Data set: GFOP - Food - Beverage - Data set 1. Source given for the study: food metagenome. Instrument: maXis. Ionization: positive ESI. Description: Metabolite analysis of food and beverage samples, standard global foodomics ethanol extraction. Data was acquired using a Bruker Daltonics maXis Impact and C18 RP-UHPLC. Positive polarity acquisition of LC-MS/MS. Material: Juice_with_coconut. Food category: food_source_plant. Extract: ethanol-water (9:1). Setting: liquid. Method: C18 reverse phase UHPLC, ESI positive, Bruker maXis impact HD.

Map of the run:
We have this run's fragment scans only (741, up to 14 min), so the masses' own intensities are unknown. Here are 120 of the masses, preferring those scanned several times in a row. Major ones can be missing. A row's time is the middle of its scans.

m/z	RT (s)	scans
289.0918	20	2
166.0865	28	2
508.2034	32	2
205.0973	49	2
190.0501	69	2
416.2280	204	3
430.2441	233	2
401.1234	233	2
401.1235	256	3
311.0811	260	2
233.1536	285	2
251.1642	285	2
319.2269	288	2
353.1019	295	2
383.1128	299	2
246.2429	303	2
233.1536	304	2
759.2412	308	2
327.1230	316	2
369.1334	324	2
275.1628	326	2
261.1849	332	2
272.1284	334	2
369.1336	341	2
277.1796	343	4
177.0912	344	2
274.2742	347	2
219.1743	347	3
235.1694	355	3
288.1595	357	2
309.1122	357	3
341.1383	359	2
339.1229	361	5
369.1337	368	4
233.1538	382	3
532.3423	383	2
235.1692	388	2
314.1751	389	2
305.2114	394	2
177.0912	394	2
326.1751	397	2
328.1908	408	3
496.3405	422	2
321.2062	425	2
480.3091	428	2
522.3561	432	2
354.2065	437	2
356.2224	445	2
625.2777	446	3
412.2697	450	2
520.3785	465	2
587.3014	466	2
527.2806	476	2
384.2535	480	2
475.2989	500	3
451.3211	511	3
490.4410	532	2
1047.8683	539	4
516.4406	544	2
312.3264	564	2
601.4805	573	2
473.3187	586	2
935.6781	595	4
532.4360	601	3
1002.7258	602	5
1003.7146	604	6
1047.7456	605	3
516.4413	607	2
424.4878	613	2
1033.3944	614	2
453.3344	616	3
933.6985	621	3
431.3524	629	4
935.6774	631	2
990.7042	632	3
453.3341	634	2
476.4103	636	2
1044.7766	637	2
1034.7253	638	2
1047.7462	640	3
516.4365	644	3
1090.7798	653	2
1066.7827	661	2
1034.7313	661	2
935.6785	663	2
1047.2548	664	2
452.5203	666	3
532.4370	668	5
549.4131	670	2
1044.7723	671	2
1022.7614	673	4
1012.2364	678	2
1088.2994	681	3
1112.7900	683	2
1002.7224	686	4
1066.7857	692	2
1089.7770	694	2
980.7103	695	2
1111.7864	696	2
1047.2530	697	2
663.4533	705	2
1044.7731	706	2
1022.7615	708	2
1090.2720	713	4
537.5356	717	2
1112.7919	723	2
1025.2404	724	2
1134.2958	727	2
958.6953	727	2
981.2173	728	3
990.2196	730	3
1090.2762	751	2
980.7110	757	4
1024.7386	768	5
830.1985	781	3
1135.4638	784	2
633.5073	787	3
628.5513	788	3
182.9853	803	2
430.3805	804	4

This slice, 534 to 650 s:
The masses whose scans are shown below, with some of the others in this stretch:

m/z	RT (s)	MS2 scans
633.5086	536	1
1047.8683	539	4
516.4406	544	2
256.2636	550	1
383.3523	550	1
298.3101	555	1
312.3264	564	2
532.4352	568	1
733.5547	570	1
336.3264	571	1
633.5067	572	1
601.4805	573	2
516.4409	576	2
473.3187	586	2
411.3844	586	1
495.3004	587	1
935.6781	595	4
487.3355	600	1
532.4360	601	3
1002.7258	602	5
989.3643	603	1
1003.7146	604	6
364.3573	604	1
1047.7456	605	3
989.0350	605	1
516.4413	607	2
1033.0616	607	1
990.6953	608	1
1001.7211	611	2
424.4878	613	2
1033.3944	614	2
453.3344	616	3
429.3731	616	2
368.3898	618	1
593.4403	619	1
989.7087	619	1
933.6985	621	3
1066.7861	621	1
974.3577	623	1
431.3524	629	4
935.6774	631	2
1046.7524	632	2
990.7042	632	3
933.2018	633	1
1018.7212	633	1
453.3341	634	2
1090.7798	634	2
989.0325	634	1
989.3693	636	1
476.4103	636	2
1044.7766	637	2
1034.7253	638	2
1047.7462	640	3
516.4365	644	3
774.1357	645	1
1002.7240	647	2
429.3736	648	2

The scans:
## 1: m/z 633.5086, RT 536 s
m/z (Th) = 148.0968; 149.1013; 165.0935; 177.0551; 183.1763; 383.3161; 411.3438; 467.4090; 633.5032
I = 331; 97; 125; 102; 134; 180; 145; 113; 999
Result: Tentative composition C37H70NaO6+. This scan alone may not settle the call.

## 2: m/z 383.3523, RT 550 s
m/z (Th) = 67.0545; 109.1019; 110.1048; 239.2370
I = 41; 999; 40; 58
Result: Ion C24H47O3+, likely [M+H]+ of C24H46O3; structure open. Estimated probability 0.98.

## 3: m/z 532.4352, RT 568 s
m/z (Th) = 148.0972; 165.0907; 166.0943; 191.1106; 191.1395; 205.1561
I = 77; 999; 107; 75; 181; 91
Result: Tentative composition C33H58NO4+. Estimated probability 0.58. Likely class: Prenol lipids.

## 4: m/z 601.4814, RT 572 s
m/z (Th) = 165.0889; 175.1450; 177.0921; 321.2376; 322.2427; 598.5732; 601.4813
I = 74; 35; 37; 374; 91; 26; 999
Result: Tentative composition C36H66NaO5+. This scan alone may not settle the call.

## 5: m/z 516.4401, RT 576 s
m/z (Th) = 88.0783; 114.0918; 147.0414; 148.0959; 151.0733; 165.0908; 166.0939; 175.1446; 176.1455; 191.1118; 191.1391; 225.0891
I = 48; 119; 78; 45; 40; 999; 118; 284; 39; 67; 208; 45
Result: Ranked ion formulas (unconfirmed): C33H58NO3+, score 0.20. Small ions: 114.0918 C6H12NO+.

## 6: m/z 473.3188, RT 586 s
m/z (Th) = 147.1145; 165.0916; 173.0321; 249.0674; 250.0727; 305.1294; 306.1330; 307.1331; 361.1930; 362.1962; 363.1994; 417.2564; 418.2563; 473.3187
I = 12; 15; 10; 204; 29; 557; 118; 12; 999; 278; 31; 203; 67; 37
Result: Ion C29H46O3P+, likely [M+H]+ of C29H45O3P; structure open. Estimated probability 0.94.
Chance of each structure for C29H45O3P [M+H]+: CC(C)(C)c1ccc(OP(C)(=O)Oc2ccc(C(C)(C)C)cc2C(C)(C)C)c(C(C)(C)C)c1: 25% | bis(2,4-ditert-butylphenyl) methyl phosphite, COP(Oc1ccc(C(C)(C)C)cc1C(C)(C)C)Oc1ccc(C(C)(C)C)cc1C(C)(C)C: 14% | Cc1cc(C(C)(C)C)c(OP(O)Oc2ccc(C(C)(C)C)cc2C(C)(C)C)c(C(C)(C)C)c1: 11% | not listed: 50%

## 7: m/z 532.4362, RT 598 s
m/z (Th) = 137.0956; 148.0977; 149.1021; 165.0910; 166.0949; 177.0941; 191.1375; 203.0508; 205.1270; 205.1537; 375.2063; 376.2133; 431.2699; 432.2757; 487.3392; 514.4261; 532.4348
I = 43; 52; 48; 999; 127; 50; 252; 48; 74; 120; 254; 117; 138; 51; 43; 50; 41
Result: Tentative composition C33H58NO4+. Some main peaks are unassigned, so the spectrum may be mixed.

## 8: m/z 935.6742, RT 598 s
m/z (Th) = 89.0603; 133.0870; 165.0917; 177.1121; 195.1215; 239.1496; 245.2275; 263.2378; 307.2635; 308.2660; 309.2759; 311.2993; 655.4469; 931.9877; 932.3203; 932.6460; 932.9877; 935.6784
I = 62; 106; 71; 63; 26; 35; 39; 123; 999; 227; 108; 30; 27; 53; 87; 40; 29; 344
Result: Small ions: 165.0917 C10H13O2+, 89.0603 C4H9O2+.

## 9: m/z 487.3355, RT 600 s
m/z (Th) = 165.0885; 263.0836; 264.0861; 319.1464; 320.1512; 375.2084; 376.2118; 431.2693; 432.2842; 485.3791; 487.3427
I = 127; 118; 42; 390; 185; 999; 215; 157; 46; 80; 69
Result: Ion C30H48O3P+, likely [M+H]+ of C30H47O3P; structure open. This scan alone may not settle the call. Estimated probability 0.70.
Chance of each structure for C30H47O3P [M+H]+: CCP(=O)(Oc1ccc(C(C)(C)C)cc1C(C)(C)C)Oc1ccc(C(C)(C)C)cc1C(C)(C)C (in silico): 8% | bis(2,4-ditert-butylphenyl) ethyl phosphite, CCOP(Oc1ccc(C(C)(C)C)cc1C(C)(C)C)Oc1ccc(C(C)(C)C)cc1C(C)(C)C: 4% | not listed: 88%

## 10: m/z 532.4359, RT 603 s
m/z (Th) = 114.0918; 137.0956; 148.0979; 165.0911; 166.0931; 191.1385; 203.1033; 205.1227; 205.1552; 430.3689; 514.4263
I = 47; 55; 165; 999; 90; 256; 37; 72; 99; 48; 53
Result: Tentative composition C33H58NO4+. Estimated probability 0.58.

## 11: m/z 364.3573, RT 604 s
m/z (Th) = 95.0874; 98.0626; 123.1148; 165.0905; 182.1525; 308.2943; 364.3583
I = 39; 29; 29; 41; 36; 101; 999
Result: Tentatively the lipid FA 20:2 amide of isobutylamine (C24H45NO, [M+H]+).

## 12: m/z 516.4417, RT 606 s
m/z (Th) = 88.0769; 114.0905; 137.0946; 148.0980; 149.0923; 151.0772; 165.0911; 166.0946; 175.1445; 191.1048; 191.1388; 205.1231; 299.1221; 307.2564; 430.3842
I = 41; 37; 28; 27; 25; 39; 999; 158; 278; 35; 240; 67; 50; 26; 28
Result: Ion formula C33H58NO3+; adduct and structure open. This scan alone may not settle the call. Estimated probability 0.96.

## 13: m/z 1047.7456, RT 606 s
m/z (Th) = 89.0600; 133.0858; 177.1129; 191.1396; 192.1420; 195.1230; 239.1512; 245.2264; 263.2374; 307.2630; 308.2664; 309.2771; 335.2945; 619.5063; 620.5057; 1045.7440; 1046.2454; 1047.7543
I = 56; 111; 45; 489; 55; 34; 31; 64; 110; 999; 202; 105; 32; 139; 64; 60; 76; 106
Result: Small ions: 133.0858 C6H13O3+, 89.0600 C4H9O2+.

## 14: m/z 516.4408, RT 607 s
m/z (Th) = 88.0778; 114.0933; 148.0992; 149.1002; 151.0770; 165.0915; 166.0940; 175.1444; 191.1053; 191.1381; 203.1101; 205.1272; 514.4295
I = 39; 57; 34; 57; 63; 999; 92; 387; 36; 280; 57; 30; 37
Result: Ion formula C33H58NO3+; adduct and structure open. This scan alone may not settle the call. Estimated probability 0.93.

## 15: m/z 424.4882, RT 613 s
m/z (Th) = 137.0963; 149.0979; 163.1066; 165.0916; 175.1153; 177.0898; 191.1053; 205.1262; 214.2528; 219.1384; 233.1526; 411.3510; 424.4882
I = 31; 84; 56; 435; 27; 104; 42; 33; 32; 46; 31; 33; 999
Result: Small ions: 165.0916 C10H13O2+, 137.0963 C9H13O+.

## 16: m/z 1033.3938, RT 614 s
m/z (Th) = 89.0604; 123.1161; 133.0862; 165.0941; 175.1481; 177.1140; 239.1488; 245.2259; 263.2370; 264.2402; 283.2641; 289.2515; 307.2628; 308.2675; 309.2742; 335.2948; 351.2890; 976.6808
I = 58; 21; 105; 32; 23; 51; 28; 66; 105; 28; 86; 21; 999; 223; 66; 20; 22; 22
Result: Small ions: 133.0862 C6H13O3+, 89.0604 C4H9O2+.

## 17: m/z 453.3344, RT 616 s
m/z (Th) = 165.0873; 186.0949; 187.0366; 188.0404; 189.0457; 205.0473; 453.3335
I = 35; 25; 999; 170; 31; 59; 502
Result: Tentative composition C28H46NaO3+. Estimated probability 0.58.
Chance of each structure for C28H46O3 [M+Na]+: Cc1c(O)cc2c(c1C=O)OC(C)(CCCC(C)CCCC(C)CCCC(C)C)CC2: 11% | Cc1cc(O)c(C=O)c2c1OC(C)(CCCC(C)CCCC(C)CCCC(C)C)CC2: 10% | CC(=O)c1c(O)ccc2c1OC(C)(CCCC(C)CCCC(C)CCCC(C)C)CC2: 6% | CC(=O)c1cc2c(cc1O)OC(C)(CCCC(C)CCCC(C)CCCC(C)C)CC2: 4% | not listed: 69%

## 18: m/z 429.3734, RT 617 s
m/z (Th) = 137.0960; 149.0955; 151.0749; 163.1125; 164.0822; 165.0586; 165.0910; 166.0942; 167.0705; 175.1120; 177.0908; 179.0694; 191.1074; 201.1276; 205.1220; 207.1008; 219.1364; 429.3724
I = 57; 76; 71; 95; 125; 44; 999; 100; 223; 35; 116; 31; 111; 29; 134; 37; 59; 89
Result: Tentative composition C29H49O2+. Estimated probability 0.58.

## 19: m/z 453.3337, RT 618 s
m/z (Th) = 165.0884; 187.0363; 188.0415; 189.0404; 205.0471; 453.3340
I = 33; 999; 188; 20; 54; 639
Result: Tentative composition C28H46NaO3+. Estimated probability 0.58.
Chance of each structure for C28H46O3 [M+Na]+: Cc1c(O)cc2c(c1C=O)OC(C)(CCCC(C)CCCC(C)CCCC(C)C)CC2: 11% | Cc1cc(O)c(C=O)c2c1OC(C)(CCCC(C)CCCC(C)CCCC(C)C)CC2: 10% | CC(=O)c1c(O)ccc2c1OC(C)(CCCC(C)CCCC(C)CCCC(C)C)CC2: 6% | CC(=O)c1cc2c(cc1O)OC(C)(CCCC(C)CCCC(C)CCCC(C)C)CC2: 4% | not listed: 69%

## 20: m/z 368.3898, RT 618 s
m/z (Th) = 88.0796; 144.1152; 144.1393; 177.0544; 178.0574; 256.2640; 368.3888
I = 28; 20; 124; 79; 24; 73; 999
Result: Ion formula C24H50NO+; adduct and structure open. Estimated probability 0.99.

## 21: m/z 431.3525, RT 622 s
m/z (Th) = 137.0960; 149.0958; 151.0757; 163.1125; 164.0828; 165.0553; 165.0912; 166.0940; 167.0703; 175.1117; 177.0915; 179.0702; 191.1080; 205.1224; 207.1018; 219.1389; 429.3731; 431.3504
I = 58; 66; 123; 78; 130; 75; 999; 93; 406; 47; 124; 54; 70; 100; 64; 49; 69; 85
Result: Tentative composition C28H47O3+. This scan alone may not settle the call. Estimated probability 0.66.
Chance of each structure for C28H46O3 [M+H]+: CC1=C(C)C2=C(CCC(C)(CCCC(C)CCCC(C)CCCC(C)C)O2)C(=O)C1=O: 7% | CC(=CCC1=C(O)C(C)=C(C)C(=O)C1=O)CCCC(C)CCCC(C)CCCC(C)C: 4% | Cc1c(O)cc2c(c1C)OC(C)(CCCC(C)CCCC(C)CCCC(C)C)CC2=O: 3% | not listed: 86%

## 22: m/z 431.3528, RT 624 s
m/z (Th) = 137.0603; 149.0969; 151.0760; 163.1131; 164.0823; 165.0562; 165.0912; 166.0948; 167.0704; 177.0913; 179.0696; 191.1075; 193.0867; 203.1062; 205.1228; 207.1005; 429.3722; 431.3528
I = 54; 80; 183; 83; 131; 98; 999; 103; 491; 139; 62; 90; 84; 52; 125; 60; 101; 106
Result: Tentative composition C28H47O3+. This scan alone may not settle the call. Estimated probability 0.67.
Chance of each structure for C28H46O3 [M+H]+: CC1=C(C)C2=C(CCC(C)(CCCC(C)CCCC(C)CCCC(C)C)O2)C(=O)C1=O: 7% | CC(=CCC1=C(O)C(C)=C(C)C(=O)C1=O)CCCC(C)CCCC(C)CCCC(C)C: 4% | Cc1c(O)cc2c(c1C)OC(C)(CCCC(C)CCCC(C)CCCC(C)C)CC2=O: 3% | not listed: 86%

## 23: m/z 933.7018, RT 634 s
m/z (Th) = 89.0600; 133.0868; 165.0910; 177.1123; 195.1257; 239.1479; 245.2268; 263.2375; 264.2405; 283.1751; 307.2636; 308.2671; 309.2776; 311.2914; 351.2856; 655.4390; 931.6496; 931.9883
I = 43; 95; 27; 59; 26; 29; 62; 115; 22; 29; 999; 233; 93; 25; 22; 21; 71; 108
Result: Tentative composition C52H99N2NaO8P+. This ion alone may not settle the call. Estimated probability 0.70.

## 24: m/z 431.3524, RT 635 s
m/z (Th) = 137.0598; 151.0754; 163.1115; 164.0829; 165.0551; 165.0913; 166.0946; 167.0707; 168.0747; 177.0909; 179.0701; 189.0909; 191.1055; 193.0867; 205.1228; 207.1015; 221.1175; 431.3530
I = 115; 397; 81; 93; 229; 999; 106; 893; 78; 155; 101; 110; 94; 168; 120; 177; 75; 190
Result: Tentative composition C28H47O3+. Estimated probability 0.72.

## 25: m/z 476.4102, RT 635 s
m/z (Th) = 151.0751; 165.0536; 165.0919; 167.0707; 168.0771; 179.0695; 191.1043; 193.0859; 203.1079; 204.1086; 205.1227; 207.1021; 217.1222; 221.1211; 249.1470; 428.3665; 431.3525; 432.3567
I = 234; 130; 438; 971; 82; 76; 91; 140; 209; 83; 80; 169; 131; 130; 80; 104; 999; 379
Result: Ranked ion formulas (unconfirmed): C30H54NO3+, score 0.76. Top candidate: [M+H]+ of C30H53NO3. Neutral losses: C2H7N to 431.3525. Small ions: 165.0919 C10H13O2+.

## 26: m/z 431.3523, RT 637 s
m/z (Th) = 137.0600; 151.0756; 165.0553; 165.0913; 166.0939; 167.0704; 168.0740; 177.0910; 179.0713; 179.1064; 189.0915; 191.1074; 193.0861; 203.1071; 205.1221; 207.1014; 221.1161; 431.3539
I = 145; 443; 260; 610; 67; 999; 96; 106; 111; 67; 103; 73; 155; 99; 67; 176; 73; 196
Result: Tentative composition C28H47O3+. Estimated probability 0.72.

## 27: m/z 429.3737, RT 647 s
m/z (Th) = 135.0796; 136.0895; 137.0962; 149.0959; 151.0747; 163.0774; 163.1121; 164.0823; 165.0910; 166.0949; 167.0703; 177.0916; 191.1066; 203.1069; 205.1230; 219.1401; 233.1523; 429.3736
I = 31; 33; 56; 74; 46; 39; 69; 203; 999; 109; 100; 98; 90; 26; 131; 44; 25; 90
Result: Ion C29H49O2+, likely [M+H]+ of C29H48O2; structure open. Estimated probability 0.73.

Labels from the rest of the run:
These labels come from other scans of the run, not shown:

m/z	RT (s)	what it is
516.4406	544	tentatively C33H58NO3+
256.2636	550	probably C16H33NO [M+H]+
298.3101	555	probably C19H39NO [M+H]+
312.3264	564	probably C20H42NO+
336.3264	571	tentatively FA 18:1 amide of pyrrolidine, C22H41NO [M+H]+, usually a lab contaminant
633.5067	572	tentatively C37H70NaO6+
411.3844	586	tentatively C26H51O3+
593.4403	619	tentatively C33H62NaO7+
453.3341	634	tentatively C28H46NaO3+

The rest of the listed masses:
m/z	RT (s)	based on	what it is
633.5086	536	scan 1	tentatively C37H70NaO6+
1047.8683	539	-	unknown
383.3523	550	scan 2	probably C24H46O3 [M+H]+
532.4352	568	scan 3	tentatively C33H58NO4+
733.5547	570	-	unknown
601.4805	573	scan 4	tentatively C36H66NaO5+
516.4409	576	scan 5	unknown
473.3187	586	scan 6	probably C29H45O3P [M+H]+
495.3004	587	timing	probably [M+Na]+ of the molecule that gives 473.3187 (C29H45O3P)
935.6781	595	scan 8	unknown
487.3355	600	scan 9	probably C30H47O3P [M+H]+
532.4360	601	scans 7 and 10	tentatively C33H58NO4+ (the spectrum may be mixed)
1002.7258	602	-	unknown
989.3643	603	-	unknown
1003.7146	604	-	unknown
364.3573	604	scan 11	tentatively FA 20:2 amide of isobutylamine, C24H45NO [M+H]+
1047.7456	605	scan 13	unknown
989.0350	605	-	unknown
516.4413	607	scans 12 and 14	probably C33H58NO3+
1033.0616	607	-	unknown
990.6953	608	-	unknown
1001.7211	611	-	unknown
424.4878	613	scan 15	unknown
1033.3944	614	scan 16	unknown
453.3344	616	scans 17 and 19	tentatively C28H46NaO3+
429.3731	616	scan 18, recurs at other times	tentatively C29H49O2+ (perhaps background, or a peak's tail)
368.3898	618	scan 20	C24H50NO+
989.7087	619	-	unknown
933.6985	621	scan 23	tentatively C52H99N2NaO8P+
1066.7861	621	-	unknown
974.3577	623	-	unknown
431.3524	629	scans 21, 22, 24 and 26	tentatively C28H47O3+
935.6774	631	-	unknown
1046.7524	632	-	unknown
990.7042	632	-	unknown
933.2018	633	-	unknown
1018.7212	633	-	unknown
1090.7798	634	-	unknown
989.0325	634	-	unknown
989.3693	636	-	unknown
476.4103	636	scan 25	unknown
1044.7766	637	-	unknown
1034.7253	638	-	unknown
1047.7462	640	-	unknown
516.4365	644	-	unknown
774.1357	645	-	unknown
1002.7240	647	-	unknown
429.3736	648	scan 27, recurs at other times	probably C29H48O2 [M+H]+ (perhaps background, or a peak's tail)

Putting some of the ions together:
- At 586 s, 2 masses probably come from one molecule, C29H45O3P: 473.3187 [M+H]+ and 495.3004 [M+Na]+.